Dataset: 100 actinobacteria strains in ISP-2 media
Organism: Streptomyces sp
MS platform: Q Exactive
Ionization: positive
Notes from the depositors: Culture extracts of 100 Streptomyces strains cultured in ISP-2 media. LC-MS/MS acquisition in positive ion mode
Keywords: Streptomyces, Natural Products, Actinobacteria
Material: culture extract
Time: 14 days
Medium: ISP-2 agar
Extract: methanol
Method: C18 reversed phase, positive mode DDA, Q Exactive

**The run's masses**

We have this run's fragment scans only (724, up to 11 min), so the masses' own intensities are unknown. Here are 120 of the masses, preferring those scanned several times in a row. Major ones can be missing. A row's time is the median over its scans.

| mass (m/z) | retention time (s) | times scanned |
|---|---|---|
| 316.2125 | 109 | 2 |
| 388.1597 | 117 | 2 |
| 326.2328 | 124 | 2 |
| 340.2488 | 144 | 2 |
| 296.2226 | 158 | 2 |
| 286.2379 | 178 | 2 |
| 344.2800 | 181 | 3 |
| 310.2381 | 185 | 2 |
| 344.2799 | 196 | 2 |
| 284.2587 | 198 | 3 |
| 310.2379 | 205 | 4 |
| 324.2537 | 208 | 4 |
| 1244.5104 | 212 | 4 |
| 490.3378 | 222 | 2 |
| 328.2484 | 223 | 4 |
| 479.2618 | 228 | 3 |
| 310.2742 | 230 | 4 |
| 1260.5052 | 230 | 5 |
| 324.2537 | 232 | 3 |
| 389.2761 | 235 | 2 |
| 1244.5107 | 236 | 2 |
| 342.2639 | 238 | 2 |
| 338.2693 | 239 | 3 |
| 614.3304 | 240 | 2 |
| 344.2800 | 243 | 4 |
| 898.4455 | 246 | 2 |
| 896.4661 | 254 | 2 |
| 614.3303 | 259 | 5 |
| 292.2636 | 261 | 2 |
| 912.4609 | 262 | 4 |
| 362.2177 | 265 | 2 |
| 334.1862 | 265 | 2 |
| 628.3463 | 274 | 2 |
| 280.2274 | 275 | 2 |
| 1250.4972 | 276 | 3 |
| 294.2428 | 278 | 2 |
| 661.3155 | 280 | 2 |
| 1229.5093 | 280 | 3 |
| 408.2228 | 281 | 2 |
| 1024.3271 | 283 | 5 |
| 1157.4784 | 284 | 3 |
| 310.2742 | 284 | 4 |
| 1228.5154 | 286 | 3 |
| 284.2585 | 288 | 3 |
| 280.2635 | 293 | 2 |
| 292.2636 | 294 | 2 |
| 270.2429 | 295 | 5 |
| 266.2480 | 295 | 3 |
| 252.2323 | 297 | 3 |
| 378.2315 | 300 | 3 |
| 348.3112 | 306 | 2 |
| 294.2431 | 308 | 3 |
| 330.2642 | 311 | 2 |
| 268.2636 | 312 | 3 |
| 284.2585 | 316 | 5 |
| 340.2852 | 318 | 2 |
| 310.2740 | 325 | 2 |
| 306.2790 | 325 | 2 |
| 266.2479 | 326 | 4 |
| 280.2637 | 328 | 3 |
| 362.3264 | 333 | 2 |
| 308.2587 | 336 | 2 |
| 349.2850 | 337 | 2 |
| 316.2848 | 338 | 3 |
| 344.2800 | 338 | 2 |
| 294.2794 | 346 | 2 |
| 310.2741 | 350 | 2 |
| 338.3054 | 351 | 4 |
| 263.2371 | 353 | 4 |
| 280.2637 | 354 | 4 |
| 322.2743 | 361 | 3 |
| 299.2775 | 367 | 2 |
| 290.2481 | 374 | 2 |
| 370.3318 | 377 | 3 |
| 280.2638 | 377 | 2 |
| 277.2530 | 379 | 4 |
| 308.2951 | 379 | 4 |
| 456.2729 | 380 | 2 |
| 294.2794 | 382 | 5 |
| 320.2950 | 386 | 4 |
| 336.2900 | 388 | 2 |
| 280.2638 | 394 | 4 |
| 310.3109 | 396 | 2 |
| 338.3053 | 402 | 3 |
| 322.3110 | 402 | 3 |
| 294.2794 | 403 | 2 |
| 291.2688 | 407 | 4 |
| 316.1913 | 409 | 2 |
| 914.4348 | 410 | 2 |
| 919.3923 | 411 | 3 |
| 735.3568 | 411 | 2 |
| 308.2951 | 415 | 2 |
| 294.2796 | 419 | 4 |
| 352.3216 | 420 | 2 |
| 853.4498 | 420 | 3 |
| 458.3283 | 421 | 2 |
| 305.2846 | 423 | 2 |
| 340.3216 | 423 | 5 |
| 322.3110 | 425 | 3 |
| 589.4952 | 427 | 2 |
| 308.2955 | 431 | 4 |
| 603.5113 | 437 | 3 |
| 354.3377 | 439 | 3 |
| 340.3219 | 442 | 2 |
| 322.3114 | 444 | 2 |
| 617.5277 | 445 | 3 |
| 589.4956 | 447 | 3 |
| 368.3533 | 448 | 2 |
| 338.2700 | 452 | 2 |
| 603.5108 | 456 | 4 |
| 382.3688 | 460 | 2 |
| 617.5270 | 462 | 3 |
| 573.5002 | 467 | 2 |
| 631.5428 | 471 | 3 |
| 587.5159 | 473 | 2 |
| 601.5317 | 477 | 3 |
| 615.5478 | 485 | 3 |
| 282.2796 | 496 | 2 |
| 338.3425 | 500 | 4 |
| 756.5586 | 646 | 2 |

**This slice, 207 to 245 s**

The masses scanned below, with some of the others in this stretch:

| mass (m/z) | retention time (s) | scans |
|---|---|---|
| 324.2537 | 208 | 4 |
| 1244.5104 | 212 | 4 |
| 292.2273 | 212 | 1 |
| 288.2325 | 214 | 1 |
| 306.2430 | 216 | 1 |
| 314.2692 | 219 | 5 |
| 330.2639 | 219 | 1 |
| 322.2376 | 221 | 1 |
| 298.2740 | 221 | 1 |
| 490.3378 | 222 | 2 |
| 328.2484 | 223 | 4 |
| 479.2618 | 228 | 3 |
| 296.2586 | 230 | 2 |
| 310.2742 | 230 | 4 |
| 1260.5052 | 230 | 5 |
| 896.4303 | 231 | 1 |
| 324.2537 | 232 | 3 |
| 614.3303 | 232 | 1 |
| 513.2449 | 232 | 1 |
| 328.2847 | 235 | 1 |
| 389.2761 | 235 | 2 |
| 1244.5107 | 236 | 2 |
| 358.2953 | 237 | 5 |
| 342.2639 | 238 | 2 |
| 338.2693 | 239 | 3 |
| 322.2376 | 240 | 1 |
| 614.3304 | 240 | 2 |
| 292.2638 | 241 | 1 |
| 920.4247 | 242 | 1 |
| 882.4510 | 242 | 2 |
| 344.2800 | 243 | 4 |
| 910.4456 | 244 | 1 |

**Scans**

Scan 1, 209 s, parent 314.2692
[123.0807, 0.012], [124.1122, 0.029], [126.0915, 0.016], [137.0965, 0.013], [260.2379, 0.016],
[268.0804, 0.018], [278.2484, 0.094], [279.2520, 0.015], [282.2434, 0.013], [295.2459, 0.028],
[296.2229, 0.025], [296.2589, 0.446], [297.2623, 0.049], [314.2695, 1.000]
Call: Ion C18H36NO3+, likely [M+H]+ of C18H35NO3; structure open.
Peak formulas, by exact mass:
124.1122: C8H14N+
278.2484: C18H32NO+ (2 H2O lost)
296.2589: C18H34NO2+ (H2O lost)
314.2695: C18H36NO3+ (precursor)

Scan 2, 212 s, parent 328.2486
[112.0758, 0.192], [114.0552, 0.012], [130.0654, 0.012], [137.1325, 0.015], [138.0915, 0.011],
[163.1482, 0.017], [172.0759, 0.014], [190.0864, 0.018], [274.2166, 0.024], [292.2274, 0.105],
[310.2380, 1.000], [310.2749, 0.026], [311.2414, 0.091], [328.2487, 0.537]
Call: Ion C18H34NO4+, likely [M+H]+ of C18H33NO4; structure open.
Peak formulas, by exact mass:
112.0758: C6H10NO+
292.2274: C18H30NO2+ (2 H2O lost)
310.2380: C18H32NO3+ (H2O lost)
328.2487: C18H34NO4+ (precursor)

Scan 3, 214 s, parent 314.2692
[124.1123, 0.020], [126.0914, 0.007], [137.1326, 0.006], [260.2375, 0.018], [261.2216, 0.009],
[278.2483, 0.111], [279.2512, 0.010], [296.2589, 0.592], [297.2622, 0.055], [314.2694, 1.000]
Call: Ion C18H36NO3+, likely [M+H]+ of C18H35NO3; structure open.
Peak formulas, by exact mass:
278.2483: C18H32NO+ (2 H2O lost)
296.2589: C18H34NO2+ (H2O lost)
314.2694: C18H36NO3+ (precursor)

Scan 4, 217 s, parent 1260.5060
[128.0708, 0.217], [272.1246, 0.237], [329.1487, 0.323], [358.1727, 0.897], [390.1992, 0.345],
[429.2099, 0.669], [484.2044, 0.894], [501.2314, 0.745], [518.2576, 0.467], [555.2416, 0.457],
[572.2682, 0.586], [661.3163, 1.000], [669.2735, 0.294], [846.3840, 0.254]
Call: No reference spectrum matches. Formula: undetermined. Small ions: 128.0708 C6H10NO2+.

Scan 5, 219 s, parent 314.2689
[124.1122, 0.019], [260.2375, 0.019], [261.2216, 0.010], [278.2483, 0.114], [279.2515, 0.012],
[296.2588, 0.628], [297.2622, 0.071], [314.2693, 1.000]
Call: Ion C18H36NO3+, likely [M+H]+ of C18H35NO3; structure open.
Peak formulas, by exact mass:
278.2483: C18H32NO+ (2 H2O lost)
296.2588: C18H34NO2+ (H2O lost)
314.2693: C18H36NO3+ (precursor)

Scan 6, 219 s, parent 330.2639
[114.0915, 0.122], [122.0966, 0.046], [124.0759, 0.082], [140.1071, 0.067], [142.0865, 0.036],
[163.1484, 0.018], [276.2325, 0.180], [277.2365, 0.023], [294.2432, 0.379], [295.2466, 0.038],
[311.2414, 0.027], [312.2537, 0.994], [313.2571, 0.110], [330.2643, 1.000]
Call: Ion C18H36NO4+, likely [M+H]+ of C18H35NO4; structure open.
Peak formulas, by exact mass:
114.0915: C6H12NO+
122.0966: C8H12N+
124.0759: C7H10NO+
140.1071: C8H14NO+
276.2325: C18H30NO+ (3 H2O lost)
294.2432: C18H32NO2+ (2 H2O lost)
312.2537: C18H34NO3+ (H2O lost)
330.2643: C18H36NO4+ (precursor)

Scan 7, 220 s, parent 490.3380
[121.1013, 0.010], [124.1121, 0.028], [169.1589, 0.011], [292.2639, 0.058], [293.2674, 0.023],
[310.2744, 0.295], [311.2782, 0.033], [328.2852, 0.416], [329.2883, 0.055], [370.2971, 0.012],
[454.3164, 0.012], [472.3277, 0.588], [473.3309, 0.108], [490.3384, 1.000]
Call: Ion C25H48NO8+, likely [M+H]+ of C25H47NO8; structure open.
Peak formulas, by exact mass:
124.1121: C8H14N+
292.2639: C19H34NO+
310.2744: C19H36NO2+
328.2852: C19H38NO3+
472.3277: C25H46NO7+ (H2O lost)
490.3384: C25H48NO8+ (precursor)

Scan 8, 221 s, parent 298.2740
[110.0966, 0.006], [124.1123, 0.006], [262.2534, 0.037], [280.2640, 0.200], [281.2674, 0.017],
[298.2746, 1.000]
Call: Tentatively the lipid SPB 18:2;O2 (C18H35NO2, [M+H]+).
Peak formulas, by exact mass:
262.2534: C18H32N+ (2 H2O lost)
280.2640: C18H34NO+ (H2O lost)
298.2746: C18H36NO2+ (precursor)

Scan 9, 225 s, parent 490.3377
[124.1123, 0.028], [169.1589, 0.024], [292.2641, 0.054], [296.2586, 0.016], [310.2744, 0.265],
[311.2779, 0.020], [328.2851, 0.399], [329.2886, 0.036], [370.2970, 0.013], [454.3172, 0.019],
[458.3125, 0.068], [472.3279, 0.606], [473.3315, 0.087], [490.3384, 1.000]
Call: Ion C25H48NO8+, likely [M+H]+ of C25H47NO8; structure open.
Peak formulas, by exact mass:
124.1123: C8H14N+
169.1589: C11H21O+
292.2641: C19H34NO+
310.2744: C19H36NO2+
328.2851: C19H38NO3+
458.3125: C24H44NO7+ (CH4O lost)
472.3279: C25H46NO7+ (H2O lost)
490.3384: C25H48NO8+ (precursor)

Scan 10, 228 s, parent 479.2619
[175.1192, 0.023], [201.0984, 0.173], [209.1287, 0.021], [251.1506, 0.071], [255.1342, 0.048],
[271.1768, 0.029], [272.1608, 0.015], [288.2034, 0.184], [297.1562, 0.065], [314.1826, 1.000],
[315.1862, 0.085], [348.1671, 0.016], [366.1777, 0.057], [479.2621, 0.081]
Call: Ion C22H35N6O6+, likely [M+H]+ of C22H34N6O6; structure open. Class: Carboxylic acids and derivatives.
Peak formulas, by exact mass:
201.0984: C7H13N4O3+
251.1506: C12H19N4O2+
288.2034: C12H26N5O3+
297.1562: C13H21N4O4+
314.1826: C13H24N5O4+
366.1777: C16H24N5O5+
479.2621: C22H35N6O6+ (precursor)

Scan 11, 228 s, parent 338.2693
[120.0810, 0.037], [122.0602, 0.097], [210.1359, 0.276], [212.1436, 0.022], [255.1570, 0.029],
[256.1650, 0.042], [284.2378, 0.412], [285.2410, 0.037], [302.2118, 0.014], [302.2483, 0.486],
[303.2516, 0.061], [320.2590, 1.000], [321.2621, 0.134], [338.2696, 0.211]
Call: Ion C20H36NO3+, likely [M+H]+ of C20H35NO3; structure open.
Peak formulas, by exact mass:
122.0602: C7H8NO+
284.2378: C20H30N+ (3 H2O lost)
302.2483: C20H32NO+ (2 H2O lost)
320.2590: C20H34NO2+ (H2O lost)
338.2696: C20H36NO3+ (precursor)

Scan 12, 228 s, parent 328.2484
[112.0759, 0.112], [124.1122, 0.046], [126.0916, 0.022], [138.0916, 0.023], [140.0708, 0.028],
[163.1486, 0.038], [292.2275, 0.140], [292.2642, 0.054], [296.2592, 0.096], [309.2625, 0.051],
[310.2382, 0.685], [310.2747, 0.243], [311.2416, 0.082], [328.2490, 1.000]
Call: Ion C18H34NO4+, likely [M+H]+ of C18H33NO4; structure open.
Peak formulas, by exact mass:
112.0759: C6H10NO+
124.1122: C8H14N+
140.0708: C7H10NO2+
163.1486: C12H19+
292.2275: C18H30NO2+ (2 H2O lost)
310.2382: C18H32NO3+ (H2O lost)
328.2490: C18H34NO4+ (precursor)

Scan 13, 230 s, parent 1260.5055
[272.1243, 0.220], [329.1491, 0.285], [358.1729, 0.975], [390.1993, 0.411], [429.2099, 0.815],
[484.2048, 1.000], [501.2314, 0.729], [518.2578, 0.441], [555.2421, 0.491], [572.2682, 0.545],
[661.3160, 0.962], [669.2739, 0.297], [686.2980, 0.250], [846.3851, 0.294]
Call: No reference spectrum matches. Formula: undetermined.

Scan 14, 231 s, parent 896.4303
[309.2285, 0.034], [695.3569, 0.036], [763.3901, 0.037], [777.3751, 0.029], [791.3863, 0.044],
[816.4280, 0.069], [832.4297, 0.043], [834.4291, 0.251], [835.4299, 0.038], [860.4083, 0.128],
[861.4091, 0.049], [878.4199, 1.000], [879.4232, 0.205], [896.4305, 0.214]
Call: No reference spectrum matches. Formula: undetermined. Precursor loses H2O to 878.4199, 2 H2O to 860.4083.

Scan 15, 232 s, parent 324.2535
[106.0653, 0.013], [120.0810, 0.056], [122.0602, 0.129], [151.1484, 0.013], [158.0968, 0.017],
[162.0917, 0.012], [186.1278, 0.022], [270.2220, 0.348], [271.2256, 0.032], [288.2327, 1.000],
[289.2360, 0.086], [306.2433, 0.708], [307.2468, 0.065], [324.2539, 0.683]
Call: The ion is C19H34NO3+.
Peak formulas, by exact mass:
120.0810: C8H10N+
122.0602: C7H8NO+
270.2220: C19H28N+ (3 H2O lost)
288.2327: C19H30NO+ (2 H2O lost)
306.2433: C19H32NO2+ (H2O lost)
324.2539: C19H34NO3+ (precursor)

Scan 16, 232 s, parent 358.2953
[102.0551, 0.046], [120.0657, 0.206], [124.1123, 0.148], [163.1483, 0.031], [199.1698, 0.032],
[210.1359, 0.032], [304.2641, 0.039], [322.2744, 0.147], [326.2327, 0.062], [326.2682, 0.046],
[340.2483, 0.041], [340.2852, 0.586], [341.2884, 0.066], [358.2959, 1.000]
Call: The ion is C20H40NO4+.
Peak formulas, by exact mass:
102.0551: C4H8NO2+
120.0657: C4H10NO3+
124.1123: C8H14N+
163.1483: C12H19+
199.1698: C12H23O2+
304.2641: C20H34NO+ (3 H2O lost)
322.2744: C20H36NO2+ (2 H2O lost)
326.2682: C19H36NO3+ (CH4O lost)
340.2852: C20H38NO3+ (H2O lost)
358.2959: C20H40NO4+ (precursor)

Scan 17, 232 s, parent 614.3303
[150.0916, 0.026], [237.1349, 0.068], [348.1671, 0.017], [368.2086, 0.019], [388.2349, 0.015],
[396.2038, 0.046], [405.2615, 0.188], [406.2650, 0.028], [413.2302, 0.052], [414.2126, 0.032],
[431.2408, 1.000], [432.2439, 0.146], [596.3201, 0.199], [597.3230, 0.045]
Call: Tentative composition C30H44N7O7+.
Peak formulas, by exact mass:
237.1349: C11H17N4O2+
596.3201: C30H42N7O6+ (H2O lost)

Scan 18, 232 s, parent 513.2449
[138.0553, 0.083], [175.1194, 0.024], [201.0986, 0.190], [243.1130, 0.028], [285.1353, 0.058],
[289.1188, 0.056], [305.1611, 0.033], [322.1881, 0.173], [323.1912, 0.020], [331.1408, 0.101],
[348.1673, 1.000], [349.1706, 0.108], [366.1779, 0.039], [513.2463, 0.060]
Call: Ion C25H33N6O6+, likely [M+H]+ of C25H32N6O6; structure open. Class: Carboxylic acids and derivatives.
Possible structures for C25H32N6O6 [M+H]+ (probability):
NC(N)=NCCCC(NC(=O)NC(Cc1ccccc1)C(=O)O)C(=O)NC(Cc1ccccc1)C(=O)O (in silico): 0.17
none of these: 0.83
Peak formulas, by exact mass:
138.0553: C7H8NO2+
201.0986: C7H13N4O3+
285.1353: C15H17N4O2+
322.1881: C15H24N5O3+
331.1408: C16H19N4O4+
348.1673: C16H22N5O4+
513.2463: C25H33N6O6+ (precursor)

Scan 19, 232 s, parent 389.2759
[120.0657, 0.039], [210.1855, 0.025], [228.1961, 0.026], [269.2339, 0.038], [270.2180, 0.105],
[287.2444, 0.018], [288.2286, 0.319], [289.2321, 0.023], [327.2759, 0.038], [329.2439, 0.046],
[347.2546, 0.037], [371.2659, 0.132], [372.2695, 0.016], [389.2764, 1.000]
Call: Ion C18H37N4O5+, likely [M+H]+ of C18H36N4O5; structure open. Class: Carboxylic acids and derivatives.
Peak formulas, by exact mass:
120.0657: C4H10NO3+
210.1855: C13H24NO+
228.1961: C13H26NO2+
269.2339: C14H29N4O+
270.2180: C14H28N3O2+
287.2444: C14H31N4O2+
288.2286: C14H30N3O3+
327.2759: C17H35N4O2+ (CH2O3 lost)
329.2439: C17H33N2O4+ (CH4N2O lost)
347.2546: C17H35N2O5+ (CH2N2 lost)
371.2659: C18H35N4O4+ (H2O lost)
389.2764: C18H37N4O5+ (precursor)

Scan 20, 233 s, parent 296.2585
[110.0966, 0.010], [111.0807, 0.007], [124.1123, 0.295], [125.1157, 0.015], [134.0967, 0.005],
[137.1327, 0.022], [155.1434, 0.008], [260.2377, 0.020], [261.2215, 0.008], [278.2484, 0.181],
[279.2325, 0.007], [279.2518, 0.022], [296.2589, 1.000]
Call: The ion is C18H34NO2+.
Peak formulas, by exact mass:
124.1123: C8H14N+
137.1327: C10H17+
260.2377: C18H30N+ (2 H2O lost)
278.2484: C18H32NO+ (H2O lost)
296.2589: C18H34NO2+ (precursor)

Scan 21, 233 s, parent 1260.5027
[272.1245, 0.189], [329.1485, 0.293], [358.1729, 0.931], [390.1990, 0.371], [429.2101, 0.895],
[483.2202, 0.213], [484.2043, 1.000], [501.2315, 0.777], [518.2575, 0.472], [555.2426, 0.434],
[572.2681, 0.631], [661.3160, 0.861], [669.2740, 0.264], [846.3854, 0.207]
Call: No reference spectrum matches. Formula: undetermined.

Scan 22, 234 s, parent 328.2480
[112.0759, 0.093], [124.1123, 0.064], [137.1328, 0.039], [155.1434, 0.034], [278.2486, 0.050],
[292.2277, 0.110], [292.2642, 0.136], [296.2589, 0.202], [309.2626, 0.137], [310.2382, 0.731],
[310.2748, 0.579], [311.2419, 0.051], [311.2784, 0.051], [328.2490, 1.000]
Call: Ion C18H34NO4+, likely [M+H]+ of C18H33NO4; structure open.

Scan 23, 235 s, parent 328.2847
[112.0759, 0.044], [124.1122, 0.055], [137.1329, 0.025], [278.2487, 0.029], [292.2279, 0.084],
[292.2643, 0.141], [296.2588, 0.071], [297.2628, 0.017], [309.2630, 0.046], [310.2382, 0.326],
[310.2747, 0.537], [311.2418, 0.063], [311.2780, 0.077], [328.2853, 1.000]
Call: Ion C19H38NO3+, likely [M+H]+ of C19H37NO3; structure open.
Peak formulas, by exact mass:
112.0759: C6H10NO+
124.1122: C8H14N+
137.1329: C10H17+
278.2487: C18H32NO+
292.2643: C19H34NO+ (2 H2O lost)
296.2588: C18H34NO2+ (CH4O lost)
310.2747: C19H36NO2+ (H2O lost)
328.2853: C19H38NO3+ (precursor)

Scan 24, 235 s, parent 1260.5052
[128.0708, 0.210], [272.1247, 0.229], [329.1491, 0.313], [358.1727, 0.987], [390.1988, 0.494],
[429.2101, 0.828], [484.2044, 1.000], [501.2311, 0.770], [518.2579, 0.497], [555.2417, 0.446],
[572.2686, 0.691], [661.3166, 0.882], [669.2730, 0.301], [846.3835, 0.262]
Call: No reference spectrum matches. Formula: undetermined. Small ions: 128.0708 C6H10NO2+.

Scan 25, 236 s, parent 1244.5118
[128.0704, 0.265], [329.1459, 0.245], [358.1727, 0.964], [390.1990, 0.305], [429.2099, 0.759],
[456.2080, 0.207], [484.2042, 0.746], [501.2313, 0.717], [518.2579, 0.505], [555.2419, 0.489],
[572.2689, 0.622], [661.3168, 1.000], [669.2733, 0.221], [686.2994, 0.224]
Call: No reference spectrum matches. Formula: undetermined.

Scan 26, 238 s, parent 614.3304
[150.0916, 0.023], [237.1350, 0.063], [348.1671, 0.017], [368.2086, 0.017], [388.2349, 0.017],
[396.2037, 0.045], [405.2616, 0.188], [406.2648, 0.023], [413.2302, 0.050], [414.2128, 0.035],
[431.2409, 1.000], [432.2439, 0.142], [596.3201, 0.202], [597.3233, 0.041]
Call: Tentative composition C30H44N7O7+.
Peak formulas, by exact mass:
237.1350: C11H17N4O2+
596.3201: C30H42N7O6+ (H2O lost)

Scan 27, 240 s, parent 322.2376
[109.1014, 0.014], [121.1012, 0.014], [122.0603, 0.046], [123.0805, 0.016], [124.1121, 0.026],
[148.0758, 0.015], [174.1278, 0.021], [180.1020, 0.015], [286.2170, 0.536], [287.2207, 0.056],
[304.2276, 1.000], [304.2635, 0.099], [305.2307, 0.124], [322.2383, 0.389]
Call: The ion is C19H32NO3+.
Peak formulas, by exact mass:
122.0603: C7H8NO+
286.2170: C19H28NO+ (2 H2O lost)
304.2276: C19H30NO2+ (H2O lost)
322.2383: C19H32NO3+ (precursor)

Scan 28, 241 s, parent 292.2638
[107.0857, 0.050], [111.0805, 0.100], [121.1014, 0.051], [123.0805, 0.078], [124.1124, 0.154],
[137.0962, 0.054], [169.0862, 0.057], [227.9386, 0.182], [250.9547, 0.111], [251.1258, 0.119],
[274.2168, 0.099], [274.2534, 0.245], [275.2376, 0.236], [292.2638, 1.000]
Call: The ion is C19H34NO+.
Peak formulas, by exact mass:
107.0857: C8H11+
111.0805: C7H11O+
121.1014: C9H13+
123.0805: C8H11O+
124.1124: C8H14N+
137.0962: C9H13O+
274.2534: C19H32N+ (H2O lost)
275.2376: C19H31O+ (NH3 lost)
292.2638: C19H34NO+ (precursor)

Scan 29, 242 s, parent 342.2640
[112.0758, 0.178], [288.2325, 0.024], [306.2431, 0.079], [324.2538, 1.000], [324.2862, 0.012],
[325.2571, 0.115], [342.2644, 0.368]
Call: The ion is C19H36NO4+.
Peak formulas, by exact mass:
112.0758: C6H10NO+
306.2431: C19H32NO2+ (2 H2O lost)
324.2538: C19H34NO3+ (H2O lost)
342.2644: C19H36NO4+ (precursor)

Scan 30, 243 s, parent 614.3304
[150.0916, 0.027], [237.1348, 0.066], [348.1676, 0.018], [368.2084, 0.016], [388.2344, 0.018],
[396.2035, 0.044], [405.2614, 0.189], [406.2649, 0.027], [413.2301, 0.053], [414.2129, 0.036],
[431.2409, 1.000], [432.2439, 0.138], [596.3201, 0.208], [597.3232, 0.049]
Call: Tentative composition C30H44N7O7+.
Peak formulas, by exact mass:
237.1348: C11H17N4O2+
596.3201: C30H42N7O6+ (H2O lost)

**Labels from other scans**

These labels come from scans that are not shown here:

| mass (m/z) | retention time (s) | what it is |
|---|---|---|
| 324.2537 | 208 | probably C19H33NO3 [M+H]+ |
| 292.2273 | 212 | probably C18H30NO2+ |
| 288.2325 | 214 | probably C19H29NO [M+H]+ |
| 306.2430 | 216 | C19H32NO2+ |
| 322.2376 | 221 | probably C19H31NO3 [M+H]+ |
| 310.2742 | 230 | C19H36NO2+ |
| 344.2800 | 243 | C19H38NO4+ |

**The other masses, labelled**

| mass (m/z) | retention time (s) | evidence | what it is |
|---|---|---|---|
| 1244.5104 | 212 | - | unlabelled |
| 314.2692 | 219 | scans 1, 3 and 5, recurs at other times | probably C18H35NO3 [M+H]+ (perhaps background, or a peak's tail) |
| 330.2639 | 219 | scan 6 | probably C18H35NO4 [M+H]+ |
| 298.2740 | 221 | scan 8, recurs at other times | tentatively SPB 18:2;O2, C18H35NO2 [M+H]+ (perhaps background, or a peak's tail) |
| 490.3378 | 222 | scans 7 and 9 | probably C25H47NO8 [M+H]+ |
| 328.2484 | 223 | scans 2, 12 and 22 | probably C18H33NO4 [M+H]+ |
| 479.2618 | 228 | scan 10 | probably C22H34N6O6 [M+H]+ |
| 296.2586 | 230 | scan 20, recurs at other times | C18H34NO2+ (perhaps background, or a peak's tail) |
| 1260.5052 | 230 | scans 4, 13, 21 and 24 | unlabelled |
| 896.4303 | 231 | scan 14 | unlabelled |
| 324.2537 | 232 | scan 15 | C19H34NO3+ |
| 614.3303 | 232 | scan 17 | tentatively C30H44N7O7+ |
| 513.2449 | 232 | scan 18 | probably C25H32N6O6 [M+H]+ |
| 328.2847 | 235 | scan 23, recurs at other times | probably C19H37NO3 [M+H]+ (perhaps background, or a peak's tail) |
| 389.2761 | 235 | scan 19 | probably C18H36N4O5 [M+H]+ |
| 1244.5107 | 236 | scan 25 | unlabelled |
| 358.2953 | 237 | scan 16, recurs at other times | C20H40NO4+ (perhaps background, or a peak's tail) |
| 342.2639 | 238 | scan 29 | C19H36NO4+ |
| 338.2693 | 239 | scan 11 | probably C20H35NO3 [M+H]+ |
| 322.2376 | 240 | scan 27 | C19H32NO3+ |
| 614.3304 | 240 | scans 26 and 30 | tentatively C30H44N7O7+ |
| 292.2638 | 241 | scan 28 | C19H34NO+ |
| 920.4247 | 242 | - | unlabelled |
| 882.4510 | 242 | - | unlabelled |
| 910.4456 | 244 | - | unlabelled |